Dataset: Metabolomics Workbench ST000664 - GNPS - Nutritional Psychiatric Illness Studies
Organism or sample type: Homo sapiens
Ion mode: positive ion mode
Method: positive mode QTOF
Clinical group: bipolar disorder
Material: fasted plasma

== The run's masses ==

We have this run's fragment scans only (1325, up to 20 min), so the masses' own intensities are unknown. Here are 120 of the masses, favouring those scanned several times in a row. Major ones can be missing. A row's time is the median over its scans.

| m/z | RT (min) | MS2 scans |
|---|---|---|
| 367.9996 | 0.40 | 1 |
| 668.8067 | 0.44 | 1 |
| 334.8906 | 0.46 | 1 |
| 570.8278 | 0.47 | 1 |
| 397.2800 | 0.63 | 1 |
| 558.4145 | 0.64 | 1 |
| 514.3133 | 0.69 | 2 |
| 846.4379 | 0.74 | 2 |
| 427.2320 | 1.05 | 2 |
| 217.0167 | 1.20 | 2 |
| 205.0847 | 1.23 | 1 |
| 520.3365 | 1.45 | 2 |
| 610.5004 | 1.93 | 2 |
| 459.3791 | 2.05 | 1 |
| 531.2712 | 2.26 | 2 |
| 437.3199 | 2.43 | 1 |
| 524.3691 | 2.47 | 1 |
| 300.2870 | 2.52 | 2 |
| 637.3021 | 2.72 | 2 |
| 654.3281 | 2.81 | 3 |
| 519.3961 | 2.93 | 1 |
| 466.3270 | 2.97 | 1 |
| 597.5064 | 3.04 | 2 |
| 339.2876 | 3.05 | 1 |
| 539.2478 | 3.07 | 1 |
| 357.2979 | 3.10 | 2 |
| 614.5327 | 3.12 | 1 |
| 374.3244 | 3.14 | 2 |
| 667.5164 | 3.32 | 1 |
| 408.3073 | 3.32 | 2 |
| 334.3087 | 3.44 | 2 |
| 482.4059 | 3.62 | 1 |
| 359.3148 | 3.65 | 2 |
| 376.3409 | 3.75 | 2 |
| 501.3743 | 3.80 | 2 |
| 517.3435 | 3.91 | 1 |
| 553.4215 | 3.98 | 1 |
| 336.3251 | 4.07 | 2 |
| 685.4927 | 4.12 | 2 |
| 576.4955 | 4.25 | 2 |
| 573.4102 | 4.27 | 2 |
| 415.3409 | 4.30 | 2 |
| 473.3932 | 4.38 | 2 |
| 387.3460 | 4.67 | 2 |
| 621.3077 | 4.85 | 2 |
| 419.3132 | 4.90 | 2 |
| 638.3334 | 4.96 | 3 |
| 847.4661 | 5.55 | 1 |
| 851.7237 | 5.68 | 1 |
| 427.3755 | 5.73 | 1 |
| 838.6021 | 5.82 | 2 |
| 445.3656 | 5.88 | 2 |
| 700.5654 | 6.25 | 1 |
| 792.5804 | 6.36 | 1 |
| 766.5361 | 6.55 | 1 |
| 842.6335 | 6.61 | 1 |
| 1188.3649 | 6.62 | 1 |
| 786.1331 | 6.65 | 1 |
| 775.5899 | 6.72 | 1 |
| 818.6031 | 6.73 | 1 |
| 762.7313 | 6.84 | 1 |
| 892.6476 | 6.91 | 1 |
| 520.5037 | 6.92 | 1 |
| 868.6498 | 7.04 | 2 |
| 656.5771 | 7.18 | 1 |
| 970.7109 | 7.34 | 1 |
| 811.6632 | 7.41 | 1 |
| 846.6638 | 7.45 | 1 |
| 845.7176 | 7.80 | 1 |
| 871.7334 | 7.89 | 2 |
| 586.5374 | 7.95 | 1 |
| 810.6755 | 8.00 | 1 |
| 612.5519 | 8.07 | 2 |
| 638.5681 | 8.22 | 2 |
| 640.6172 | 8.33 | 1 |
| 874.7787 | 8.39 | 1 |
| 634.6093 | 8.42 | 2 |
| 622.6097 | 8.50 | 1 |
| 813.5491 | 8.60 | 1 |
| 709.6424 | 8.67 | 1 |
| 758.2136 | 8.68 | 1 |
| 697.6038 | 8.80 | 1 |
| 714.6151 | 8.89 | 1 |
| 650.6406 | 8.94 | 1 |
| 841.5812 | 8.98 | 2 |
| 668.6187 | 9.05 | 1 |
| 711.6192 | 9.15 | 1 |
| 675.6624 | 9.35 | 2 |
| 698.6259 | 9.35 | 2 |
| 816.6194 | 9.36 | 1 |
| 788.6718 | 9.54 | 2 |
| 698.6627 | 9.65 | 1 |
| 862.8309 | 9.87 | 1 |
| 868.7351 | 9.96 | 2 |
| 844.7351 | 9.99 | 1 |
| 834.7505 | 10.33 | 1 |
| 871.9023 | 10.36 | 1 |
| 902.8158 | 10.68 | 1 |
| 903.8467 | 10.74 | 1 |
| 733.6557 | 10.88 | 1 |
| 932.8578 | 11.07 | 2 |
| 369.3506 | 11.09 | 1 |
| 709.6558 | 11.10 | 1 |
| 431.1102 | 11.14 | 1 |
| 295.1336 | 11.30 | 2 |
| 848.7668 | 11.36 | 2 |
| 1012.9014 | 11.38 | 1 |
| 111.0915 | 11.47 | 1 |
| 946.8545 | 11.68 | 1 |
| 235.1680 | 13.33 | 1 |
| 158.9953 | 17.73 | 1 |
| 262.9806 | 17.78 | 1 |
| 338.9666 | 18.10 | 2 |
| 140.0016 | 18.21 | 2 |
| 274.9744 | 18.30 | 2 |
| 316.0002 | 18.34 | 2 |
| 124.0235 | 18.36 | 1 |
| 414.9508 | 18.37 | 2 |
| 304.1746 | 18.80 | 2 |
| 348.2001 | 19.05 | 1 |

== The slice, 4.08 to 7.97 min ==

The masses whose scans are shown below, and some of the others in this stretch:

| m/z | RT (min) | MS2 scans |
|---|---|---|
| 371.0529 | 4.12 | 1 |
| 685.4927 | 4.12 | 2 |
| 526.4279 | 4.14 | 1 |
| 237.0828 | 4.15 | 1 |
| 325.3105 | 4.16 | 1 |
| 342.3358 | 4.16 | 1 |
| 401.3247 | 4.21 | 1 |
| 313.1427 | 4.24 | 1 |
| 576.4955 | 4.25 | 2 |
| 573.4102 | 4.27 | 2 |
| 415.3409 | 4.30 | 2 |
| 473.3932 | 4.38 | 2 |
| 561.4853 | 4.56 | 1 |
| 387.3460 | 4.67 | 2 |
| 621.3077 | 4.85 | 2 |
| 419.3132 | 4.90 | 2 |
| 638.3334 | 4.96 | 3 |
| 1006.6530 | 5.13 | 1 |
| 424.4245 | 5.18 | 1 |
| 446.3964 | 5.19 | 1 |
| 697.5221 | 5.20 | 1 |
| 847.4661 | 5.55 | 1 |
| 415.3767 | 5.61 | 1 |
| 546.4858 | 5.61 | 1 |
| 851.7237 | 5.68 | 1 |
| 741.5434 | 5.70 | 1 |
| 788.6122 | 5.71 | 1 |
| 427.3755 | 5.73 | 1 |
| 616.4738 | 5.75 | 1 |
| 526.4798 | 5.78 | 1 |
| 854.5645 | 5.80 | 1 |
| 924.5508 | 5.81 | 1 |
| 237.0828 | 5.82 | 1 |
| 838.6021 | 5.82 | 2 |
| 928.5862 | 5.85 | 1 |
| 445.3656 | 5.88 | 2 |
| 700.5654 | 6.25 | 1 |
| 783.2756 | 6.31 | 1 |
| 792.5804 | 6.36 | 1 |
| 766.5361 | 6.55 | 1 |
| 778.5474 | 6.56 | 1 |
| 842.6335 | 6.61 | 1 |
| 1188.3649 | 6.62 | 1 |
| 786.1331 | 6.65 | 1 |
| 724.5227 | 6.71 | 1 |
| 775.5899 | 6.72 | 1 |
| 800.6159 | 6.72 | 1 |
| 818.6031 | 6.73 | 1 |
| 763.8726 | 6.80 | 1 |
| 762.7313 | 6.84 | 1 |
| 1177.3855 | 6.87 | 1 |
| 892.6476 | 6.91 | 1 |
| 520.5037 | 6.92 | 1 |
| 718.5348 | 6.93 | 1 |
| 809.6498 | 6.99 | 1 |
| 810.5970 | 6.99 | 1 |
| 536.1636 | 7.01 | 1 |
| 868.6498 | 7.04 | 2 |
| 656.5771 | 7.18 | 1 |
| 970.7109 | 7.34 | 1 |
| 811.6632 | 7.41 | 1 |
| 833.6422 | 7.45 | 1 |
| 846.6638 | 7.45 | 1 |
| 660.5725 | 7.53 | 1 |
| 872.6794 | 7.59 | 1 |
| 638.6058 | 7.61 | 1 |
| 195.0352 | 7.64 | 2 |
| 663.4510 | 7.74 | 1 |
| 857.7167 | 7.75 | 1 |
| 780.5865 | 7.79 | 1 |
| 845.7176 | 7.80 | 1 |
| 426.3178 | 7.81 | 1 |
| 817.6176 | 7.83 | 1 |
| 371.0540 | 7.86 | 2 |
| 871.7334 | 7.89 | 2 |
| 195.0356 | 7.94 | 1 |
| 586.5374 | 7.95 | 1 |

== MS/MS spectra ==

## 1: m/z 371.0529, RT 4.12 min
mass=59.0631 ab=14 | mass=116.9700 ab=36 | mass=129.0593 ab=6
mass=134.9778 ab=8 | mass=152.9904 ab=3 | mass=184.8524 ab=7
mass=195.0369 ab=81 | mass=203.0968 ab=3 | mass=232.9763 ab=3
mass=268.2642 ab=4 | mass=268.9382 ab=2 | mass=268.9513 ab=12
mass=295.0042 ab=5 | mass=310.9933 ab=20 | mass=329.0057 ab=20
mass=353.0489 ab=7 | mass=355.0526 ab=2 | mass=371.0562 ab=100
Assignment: Reads as metal adduct ion. Confidence 0.78.

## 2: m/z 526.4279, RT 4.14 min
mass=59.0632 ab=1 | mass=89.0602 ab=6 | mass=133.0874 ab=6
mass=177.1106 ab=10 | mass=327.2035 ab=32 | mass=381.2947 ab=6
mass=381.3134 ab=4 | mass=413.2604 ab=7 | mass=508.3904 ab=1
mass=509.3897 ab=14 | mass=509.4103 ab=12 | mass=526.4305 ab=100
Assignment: Ion formula C27H60NO8+; adduct and structure open. A better scan would help confirm this.

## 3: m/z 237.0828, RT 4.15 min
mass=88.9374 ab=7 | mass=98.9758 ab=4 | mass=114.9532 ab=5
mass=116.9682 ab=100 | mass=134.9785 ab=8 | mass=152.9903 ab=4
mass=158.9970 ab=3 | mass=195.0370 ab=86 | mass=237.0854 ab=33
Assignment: Reads as inorganic or metal-containing ion. Confidence 0.93.

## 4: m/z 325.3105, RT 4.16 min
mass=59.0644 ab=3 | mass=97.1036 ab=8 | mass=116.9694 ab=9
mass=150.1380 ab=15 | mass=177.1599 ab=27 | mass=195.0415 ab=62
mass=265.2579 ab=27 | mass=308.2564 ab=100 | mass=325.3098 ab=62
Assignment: Tentative composition C21H41O2+. A better scan would help confirm this. Much of the strong signal is not assigned to this ion.

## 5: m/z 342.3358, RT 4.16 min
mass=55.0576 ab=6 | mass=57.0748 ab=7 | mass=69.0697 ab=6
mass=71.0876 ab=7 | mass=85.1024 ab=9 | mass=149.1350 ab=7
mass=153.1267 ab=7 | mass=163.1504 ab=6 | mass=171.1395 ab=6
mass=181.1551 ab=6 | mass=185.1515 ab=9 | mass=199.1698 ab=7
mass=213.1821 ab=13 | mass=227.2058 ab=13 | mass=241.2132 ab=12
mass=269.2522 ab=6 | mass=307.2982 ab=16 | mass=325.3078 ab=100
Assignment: Ion formula C21H44NO2+; adduct and structure open. A better scan would help confirm this.

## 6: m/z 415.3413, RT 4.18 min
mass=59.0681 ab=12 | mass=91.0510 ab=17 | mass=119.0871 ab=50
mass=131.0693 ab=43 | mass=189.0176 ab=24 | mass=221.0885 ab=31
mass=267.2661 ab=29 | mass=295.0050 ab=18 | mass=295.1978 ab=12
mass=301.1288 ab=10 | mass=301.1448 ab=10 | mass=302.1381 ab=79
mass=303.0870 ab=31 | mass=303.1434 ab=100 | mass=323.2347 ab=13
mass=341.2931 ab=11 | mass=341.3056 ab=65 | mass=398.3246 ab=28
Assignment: Tentative composition C24H47O5+. A better scan would help confirm this.

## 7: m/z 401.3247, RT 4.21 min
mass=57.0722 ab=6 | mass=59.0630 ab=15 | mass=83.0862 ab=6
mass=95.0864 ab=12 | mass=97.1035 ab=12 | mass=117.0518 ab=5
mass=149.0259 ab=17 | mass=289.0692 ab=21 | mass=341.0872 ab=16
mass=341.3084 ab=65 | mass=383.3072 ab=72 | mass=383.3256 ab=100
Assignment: Tentative composition C23H45O5+. A better scan would help confirm this.

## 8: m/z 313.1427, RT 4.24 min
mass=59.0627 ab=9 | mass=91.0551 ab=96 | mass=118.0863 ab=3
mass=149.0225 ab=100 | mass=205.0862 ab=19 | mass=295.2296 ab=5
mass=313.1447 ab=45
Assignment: Likely Benzyl butyl phthalate, CCCCOC(=O)c1ccccc1C(=O)OCc1ccccc1 or a close isomer (C19H20O4, [M+H]+). Confidence 0.81. Likely class: Benzene and substituted derivatives.
Fragment ions: 91.0551 C7H7+; 149.0225 C8H5O3+; 205.0862 C12H13O3+; 313.1447 C19H21O4+ (precursor)
Possible structures for C19H20O4 [M+H]+ (probability): Benzyl butyl phthalate, CCCCOC(=O)c1ccccc1C(=O)OCc1ccccc1: 0.46; other: 0.54

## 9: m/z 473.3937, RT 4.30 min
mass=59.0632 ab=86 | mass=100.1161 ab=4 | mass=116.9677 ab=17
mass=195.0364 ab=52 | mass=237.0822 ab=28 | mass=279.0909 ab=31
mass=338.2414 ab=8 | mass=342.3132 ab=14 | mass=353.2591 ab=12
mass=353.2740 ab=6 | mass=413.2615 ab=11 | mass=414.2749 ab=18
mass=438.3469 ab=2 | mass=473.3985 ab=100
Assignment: Ion formula C26H53N2O5+; adduct and structure open. This ion alone may not settle the call.

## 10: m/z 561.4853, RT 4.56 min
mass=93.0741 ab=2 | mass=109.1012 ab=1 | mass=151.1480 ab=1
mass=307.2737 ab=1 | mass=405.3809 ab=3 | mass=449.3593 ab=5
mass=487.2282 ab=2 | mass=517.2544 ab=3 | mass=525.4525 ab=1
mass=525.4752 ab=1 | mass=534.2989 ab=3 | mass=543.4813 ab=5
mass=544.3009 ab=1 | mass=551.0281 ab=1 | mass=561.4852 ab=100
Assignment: Tentative composition C36H65O4+.

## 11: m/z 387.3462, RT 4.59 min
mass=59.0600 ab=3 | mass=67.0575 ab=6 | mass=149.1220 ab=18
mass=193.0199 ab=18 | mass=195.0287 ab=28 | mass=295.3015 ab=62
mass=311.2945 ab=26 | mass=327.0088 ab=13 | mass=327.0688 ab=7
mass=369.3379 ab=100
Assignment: Tentatively the lipid MG 20:0 (C23H46O4, [M+H]+). Confidence 0.56.
Fragment ions: 295.3015 C20H39O+ loss of C3H8O3; 311.2945 C20H39O2+ loss of C3H8O2; 369.3379 C23H45O3+ loss of H2O

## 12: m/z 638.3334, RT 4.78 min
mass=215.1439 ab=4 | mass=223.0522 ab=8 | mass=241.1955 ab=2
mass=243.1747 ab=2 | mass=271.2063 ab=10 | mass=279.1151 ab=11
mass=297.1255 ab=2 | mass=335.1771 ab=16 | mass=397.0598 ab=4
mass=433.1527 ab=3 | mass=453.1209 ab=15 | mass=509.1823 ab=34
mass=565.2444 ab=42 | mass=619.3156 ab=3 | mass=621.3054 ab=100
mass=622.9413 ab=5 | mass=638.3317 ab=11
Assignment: Tentative composition C33H54NO7P2+.

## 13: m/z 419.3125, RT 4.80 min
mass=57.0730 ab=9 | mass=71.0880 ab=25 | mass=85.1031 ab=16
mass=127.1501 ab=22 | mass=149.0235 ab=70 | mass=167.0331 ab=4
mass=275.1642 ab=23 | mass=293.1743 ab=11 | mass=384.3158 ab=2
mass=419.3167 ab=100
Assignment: [M+H]+ of C26H42O4; a weak lead is Diisononyl phthalate, CC(C)CCCCCCOC(=O)c1ccccc1C(=O)OCCCCCCC(C)C or something close to it. Confidence 0.60. Likely class: Benzene and substituted derivatives.
Fragment ions: 149.0235 C8H5O3+; 167.0331 C8H7O4+; 275.1642 C17H23O3+; 293.1743 C17H25O4+; 419.3167 C26H43O4+ (precursor)

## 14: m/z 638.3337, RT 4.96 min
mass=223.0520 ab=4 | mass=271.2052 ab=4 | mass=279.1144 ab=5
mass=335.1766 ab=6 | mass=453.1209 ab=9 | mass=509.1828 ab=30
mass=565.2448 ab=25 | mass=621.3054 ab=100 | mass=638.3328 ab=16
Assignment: Tentative composition C33H54NO7P2+.

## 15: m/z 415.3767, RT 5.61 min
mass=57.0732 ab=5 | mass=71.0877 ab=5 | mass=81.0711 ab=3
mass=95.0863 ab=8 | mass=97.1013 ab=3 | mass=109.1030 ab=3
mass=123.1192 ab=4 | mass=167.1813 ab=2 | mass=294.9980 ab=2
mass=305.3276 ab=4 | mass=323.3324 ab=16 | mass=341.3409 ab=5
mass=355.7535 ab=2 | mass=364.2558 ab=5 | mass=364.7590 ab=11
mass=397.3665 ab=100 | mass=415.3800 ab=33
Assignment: Tentatively the lipid MG 22:0 (C25H50O4, [M+H]+). A better scan would help confirm this. Confidence 0.54.
Fragment ions: 95.0863 C7H11+; 323.3324 C22H43O+ loss of C3H8O3; 341.3409 C22H45O2+ loss of C3H6O2; 397.3665 C25H49O3+ loss of H2O; 415.3800 C25H51O4+ (precursor)

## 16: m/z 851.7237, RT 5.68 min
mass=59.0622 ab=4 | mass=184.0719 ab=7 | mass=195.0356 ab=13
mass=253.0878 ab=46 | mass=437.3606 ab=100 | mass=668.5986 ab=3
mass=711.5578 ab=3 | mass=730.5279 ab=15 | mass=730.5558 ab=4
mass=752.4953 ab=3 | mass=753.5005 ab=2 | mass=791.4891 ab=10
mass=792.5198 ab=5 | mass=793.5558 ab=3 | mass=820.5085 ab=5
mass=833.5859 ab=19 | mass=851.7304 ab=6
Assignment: Comes out with scan 15, and together they fit one molecule, C25H50O4, as [M+H]+ there and [2M+Na]+ here. That would make the ion C50H100NaO8+.

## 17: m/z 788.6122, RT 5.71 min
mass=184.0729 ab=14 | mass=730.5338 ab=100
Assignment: Tentatively the lipid PC 36:1 (C44H86NO8P, [M+H]+). Confidence 0.68.
Fragment ions: 184.0729 C5H15NO4P+; 730.5338 C40H77NO8P+ loss of C4H10

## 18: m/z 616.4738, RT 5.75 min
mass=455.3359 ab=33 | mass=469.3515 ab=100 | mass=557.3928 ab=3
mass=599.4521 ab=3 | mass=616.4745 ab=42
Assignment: Tentative composition C34H66NO8+. Confidence 0.80.
Fragment ions: 455.3359 C26H47O6+; 469.3515 C27H49O6+; 616.4745 C34H66NO8+ (precursor)

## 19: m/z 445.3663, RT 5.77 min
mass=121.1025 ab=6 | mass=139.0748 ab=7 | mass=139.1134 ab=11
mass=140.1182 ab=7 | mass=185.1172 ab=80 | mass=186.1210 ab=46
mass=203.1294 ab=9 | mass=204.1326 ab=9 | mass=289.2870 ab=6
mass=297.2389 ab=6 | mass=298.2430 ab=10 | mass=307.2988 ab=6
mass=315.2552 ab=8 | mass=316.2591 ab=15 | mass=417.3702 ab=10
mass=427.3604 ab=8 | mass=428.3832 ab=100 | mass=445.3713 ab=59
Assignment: Ion formula C29H49O3+; adduct and structure open. A better scan would help confirm this. Much of the strong signal is not assigned to this ion.

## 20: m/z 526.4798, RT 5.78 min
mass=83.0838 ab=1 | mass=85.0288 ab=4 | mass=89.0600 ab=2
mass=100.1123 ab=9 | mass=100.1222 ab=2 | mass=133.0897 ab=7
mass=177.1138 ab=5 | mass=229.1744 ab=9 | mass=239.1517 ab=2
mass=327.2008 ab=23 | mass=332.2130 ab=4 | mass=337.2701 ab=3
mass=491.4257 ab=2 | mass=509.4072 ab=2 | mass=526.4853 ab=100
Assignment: By mass alone: 100.1123 C6H14N+, 89.0600 C4H9O2+, 85.0288 C4H5O2+. No confident formula. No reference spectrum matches.

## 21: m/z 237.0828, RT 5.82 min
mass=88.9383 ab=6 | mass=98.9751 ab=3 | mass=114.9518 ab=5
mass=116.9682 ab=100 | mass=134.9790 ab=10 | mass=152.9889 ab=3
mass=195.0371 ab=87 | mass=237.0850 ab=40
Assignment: Reads as inorganic or metal-containing ion. Confidence 0.93.

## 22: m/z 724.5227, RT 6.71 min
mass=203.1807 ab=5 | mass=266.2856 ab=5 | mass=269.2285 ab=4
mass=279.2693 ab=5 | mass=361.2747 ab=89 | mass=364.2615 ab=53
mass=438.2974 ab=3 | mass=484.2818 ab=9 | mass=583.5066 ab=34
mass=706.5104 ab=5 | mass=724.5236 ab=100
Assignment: Tentatively the lipid PE O-36:5 (C41H74NO7P, [M+H]+). Confidence 0.59.
Fragment ions: 203.1807 C15H23+; 266.2856 C18H36N+; 279.2693 C19H35O+; 361.2747 C23H37O3+; 484.2818 C25H43NO6P+; 583.5066 C39H67O3+; 724.5236 C41H75NO7P+ (precursor)

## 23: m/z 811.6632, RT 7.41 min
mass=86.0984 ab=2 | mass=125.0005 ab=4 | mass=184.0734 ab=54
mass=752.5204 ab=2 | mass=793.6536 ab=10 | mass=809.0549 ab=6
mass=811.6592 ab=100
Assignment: Lipid: SM 42:3;O2 (C47H91N2O6P, [M+H]+). Sum composition; the individual chains are not resolved.
Fragment ions: 125.0005 C2H6O4P+; 184.0734 C5H15NO4P+; 793.6536 C47H90N2O5P+ loss of H2O

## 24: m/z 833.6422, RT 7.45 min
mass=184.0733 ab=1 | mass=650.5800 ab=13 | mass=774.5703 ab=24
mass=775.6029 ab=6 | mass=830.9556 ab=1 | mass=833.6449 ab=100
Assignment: Elutes with scan 23, and together they fit one molecule, C47H91N2O6P, as [M+H]+ there and [M+Na]+ here. The ion is then C47H91N2NaO6P+.

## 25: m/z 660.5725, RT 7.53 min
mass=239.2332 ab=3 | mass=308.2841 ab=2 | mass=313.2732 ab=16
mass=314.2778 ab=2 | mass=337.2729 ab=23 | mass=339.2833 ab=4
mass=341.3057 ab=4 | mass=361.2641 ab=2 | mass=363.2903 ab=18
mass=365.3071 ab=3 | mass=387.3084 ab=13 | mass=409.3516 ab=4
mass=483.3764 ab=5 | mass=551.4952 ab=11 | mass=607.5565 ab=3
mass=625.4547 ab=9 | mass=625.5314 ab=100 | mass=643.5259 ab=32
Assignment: Tentative composition C38H78NO7+.

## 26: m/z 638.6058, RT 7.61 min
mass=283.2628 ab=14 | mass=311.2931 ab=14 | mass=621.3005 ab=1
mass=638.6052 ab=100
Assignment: Tentative composition C40H80NO4+. Confidence 0.62.
Fragment ions: 283.2628 C18H35O2+; 311.2931 C20H39O2+; 638.6052 C40H80NO4+ (precursor)

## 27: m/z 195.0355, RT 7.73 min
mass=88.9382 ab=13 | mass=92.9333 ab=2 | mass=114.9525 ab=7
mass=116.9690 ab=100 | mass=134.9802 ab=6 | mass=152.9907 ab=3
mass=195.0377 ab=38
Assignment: Reads as inorganic or metal-containing ion. Confidence 0.80.

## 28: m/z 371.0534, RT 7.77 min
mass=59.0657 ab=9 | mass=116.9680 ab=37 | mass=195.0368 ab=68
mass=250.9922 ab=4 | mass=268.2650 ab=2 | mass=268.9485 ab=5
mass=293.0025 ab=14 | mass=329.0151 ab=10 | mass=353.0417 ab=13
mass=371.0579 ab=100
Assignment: Reads as metal adduct ion. A better scan would help confirm this. Confidence 0.73.

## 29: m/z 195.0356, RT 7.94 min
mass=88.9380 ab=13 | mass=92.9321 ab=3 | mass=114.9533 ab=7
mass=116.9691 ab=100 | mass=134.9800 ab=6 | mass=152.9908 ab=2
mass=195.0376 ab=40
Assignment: Reads as inorganic or metal-containing ion. Confidence 0.80.

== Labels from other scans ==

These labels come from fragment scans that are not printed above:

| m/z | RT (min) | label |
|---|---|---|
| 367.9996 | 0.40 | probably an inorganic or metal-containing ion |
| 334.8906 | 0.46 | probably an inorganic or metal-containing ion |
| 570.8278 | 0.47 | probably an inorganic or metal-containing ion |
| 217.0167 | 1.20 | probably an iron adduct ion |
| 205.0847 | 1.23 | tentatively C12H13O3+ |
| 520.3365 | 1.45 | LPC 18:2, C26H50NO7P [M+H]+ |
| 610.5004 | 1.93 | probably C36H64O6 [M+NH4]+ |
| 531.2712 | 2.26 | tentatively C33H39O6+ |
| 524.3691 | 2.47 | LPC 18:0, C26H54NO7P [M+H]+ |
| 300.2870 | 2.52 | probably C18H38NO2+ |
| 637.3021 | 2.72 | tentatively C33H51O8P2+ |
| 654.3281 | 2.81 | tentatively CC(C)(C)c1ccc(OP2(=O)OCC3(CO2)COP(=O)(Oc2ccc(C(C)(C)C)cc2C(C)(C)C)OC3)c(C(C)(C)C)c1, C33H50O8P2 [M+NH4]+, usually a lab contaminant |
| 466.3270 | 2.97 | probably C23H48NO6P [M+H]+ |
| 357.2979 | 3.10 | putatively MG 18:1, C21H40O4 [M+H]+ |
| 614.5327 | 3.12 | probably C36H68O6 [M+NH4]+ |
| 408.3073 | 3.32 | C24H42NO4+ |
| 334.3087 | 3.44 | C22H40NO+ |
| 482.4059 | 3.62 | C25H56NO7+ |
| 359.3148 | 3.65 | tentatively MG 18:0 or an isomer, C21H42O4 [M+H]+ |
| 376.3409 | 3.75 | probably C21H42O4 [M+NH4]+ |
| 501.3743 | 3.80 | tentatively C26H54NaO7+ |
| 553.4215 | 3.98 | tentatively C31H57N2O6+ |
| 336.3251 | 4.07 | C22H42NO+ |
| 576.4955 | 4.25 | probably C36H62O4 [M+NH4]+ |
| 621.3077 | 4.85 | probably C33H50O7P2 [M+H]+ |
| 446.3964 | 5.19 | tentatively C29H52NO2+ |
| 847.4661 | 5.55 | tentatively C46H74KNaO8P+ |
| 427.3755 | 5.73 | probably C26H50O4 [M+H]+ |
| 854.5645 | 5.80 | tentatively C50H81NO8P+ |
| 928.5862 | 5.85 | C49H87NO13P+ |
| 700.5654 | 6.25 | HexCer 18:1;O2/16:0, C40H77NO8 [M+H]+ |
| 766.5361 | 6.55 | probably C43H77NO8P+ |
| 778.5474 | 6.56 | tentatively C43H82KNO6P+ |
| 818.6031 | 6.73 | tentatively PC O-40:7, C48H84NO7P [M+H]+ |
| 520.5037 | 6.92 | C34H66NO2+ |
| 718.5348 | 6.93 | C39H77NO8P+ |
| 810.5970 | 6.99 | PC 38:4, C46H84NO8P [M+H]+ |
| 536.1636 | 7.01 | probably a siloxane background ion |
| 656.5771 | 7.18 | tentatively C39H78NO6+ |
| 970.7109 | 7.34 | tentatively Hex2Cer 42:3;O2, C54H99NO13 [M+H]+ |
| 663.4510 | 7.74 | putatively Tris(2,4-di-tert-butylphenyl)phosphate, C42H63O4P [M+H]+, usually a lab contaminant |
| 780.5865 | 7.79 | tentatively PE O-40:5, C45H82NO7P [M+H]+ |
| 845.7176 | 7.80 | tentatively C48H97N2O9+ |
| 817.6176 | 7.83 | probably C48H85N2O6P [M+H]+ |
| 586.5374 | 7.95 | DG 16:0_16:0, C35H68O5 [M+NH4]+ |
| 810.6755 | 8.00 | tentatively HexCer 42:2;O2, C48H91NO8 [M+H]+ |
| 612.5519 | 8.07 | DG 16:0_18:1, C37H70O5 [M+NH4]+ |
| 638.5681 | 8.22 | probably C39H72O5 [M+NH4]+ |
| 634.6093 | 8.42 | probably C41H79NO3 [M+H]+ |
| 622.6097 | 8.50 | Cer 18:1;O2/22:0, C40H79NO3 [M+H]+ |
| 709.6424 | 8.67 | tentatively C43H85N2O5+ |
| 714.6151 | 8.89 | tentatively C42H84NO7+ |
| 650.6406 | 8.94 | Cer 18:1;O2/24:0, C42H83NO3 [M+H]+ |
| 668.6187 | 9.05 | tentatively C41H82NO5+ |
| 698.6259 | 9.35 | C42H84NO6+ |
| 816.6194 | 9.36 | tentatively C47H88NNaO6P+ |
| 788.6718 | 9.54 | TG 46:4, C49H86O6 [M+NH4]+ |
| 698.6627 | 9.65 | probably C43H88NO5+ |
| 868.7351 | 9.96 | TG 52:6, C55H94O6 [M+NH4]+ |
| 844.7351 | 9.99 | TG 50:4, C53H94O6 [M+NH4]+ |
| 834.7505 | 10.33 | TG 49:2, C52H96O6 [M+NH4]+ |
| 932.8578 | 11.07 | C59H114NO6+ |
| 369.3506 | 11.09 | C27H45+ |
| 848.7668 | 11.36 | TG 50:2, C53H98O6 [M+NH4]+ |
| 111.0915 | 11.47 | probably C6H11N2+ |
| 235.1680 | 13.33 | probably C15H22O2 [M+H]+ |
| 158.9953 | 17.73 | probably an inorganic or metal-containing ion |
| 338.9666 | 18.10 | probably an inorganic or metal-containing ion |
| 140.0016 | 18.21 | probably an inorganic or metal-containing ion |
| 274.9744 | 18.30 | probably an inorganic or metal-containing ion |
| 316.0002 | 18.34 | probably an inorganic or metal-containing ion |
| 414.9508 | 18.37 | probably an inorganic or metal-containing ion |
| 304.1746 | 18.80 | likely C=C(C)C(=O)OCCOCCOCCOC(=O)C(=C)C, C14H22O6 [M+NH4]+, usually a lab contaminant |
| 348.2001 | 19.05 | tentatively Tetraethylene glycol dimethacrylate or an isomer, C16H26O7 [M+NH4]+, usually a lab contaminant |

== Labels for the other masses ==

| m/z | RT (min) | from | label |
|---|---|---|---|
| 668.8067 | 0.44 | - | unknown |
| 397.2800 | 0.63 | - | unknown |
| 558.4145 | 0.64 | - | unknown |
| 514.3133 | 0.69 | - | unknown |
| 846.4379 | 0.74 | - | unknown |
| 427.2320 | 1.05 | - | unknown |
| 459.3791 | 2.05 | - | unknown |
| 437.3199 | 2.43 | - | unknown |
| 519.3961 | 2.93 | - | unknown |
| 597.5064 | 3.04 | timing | probably [M+H]+ of the molecule that gives 614.5327 (C36H68O6) |
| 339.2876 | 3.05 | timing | probably [M+H-H2O]+ of the molecule that gives 357.2979 (putatively MG 18:1) |
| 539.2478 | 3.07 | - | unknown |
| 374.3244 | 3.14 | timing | probably [M+NH4]+ of the molecule that gives 357.2979 (putatively MG 18:1) |
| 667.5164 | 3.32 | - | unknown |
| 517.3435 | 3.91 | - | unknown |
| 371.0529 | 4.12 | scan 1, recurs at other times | probably a metal adduct ion (perhaps background, or a peak's tail) |
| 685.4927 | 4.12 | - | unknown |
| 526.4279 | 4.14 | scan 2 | probably C27H60NO8+ |
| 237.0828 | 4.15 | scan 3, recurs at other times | probably an inorganic or metal-containing ion (perhaps background, or a peak's tail) |
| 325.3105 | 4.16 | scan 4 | tentatively C21H41O2+ (the spectrum may be mixed) |
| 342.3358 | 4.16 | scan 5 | probably C21H44NO2+ |
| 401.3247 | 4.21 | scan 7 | tentatively C23H45O5+ |
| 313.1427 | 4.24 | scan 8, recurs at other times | likely Benzyl butyl phthalate or an isomer, C19H20O4 [M+H]+, usually a lab contaminant (perhaps background, or a peak's tail) |
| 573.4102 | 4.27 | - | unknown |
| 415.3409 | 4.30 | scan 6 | tentatively C24H47O5+ |
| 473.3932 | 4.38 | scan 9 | probably C26H53N2O5+ |
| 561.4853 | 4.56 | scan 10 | tentatively C36H65O4+ |
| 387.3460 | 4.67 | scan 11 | tentatively MG 20:0, C23H46O4 [M+H]+ |
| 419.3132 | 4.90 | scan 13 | tentatively Diisononyl phthalate or an isomer, C26H42O4 [M+H]+, usually a lab contaminant |
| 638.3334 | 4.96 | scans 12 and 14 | tentatively C33H54NO7P2+ |
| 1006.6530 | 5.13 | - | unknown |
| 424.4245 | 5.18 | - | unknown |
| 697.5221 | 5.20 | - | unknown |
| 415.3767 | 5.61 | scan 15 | tentatively MG 22:0, C25H50O4 [M+H]+ |
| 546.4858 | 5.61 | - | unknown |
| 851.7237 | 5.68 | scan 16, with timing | probably [2M+Na]+ of the molecule that gives 415.3767 (tentatively MG 22:0) |
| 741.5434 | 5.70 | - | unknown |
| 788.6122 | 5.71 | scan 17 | tentatively PC 36:1, C44H86NO8P [M+H]+ |
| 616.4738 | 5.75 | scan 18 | tentatively C34H66NO8+ |
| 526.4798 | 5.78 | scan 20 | unknown |
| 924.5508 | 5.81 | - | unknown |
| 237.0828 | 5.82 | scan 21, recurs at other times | probably an inorganic or metal-containing ion (perhaps background, or a peak's tail) |
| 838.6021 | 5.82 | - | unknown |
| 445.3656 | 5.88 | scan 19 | probably C29H49O3+ (the spectrum may be mixed) |
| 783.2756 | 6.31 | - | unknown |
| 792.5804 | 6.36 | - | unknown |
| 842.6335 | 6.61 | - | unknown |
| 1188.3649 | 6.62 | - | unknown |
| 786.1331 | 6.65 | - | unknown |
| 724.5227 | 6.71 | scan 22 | tentatively PE O-36:5, C41H74NO7P [M+H]+ |
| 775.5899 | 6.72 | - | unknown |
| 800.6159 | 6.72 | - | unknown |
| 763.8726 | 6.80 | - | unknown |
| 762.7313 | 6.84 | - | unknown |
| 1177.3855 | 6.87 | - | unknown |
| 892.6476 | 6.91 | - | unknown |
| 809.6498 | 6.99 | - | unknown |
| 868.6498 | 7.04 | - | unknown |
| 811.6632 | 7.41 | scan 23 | SM 42:3;O2, C47H91N2O6P [M+H]+ |
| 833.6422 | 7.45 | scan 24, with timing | probably [M+Na]+ of the molecule that gives 811.6632 (SM 42:3;O2) |
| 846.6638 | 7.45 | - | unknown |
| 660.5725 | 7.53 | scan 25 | tentatively C38H78NO7+ |
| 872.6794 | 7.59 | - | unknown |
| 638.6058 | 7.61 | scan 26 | tentatively C40H80NO4+ |
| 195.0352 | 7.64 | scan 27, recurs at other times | probably an inorganic or metal-containing ion (perhaps background, or a peak's tail) |
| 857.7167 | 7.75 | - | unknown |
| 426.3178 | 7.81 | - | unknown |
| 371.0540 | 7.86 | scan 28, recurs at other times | probably a metal adduct ion (perhaps background, or a peak's tail) |
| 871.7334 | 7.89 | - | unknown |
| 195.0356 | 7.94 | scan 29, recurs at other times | probably an inorganic or metal-containing ion (perhaps background, or a peak's tail) |
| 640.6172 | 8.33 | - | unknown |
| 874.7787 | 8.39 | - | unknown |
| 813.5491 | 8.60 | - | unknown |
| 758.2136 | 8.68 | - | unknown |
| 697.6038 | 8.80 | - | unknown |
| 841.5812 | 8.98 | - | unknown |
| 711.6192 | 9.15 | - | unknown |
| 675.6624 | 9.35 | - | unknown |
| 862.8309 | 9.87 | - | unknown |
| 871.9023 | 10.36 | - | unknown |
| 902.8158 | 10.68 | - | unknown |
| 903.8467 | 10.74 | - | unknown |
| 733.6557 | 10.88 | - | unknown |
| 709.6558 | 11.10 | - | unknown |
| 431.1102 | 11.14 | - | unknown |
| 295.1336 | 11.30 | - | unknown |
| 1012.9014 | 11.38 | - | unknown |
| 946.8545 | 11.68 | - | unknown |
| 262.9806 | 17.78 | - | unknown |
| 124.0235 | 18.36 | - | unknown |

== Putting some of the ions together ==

- At 3.10 min, 3 masses probably come from one molecule, putatively MG 18:1 (C21H40O4): 357.2979 [M+H]+, 374.3244 [M+NH4]+ and 339.2876 [M+H-H2O]+.
- At 3.12 min, 2 masses probably come from one molecule, C36H68O6: 614.5327 [M+NH4]+ and 597.5064 [M+H]+.
- At 5.61 min, 2 masses probably come from one molecule, tentatively MG 22:0 (C25H50O4): 415.3767 [M+H]+ and 851.7237 [2M+Na]+.
- At 7.41 min, 2 masses probably come from one molecule, SM 42:3;O2 (C47H91N2O6P): 811.6632 [M+H]+ and 833.6422 [M+Na]+.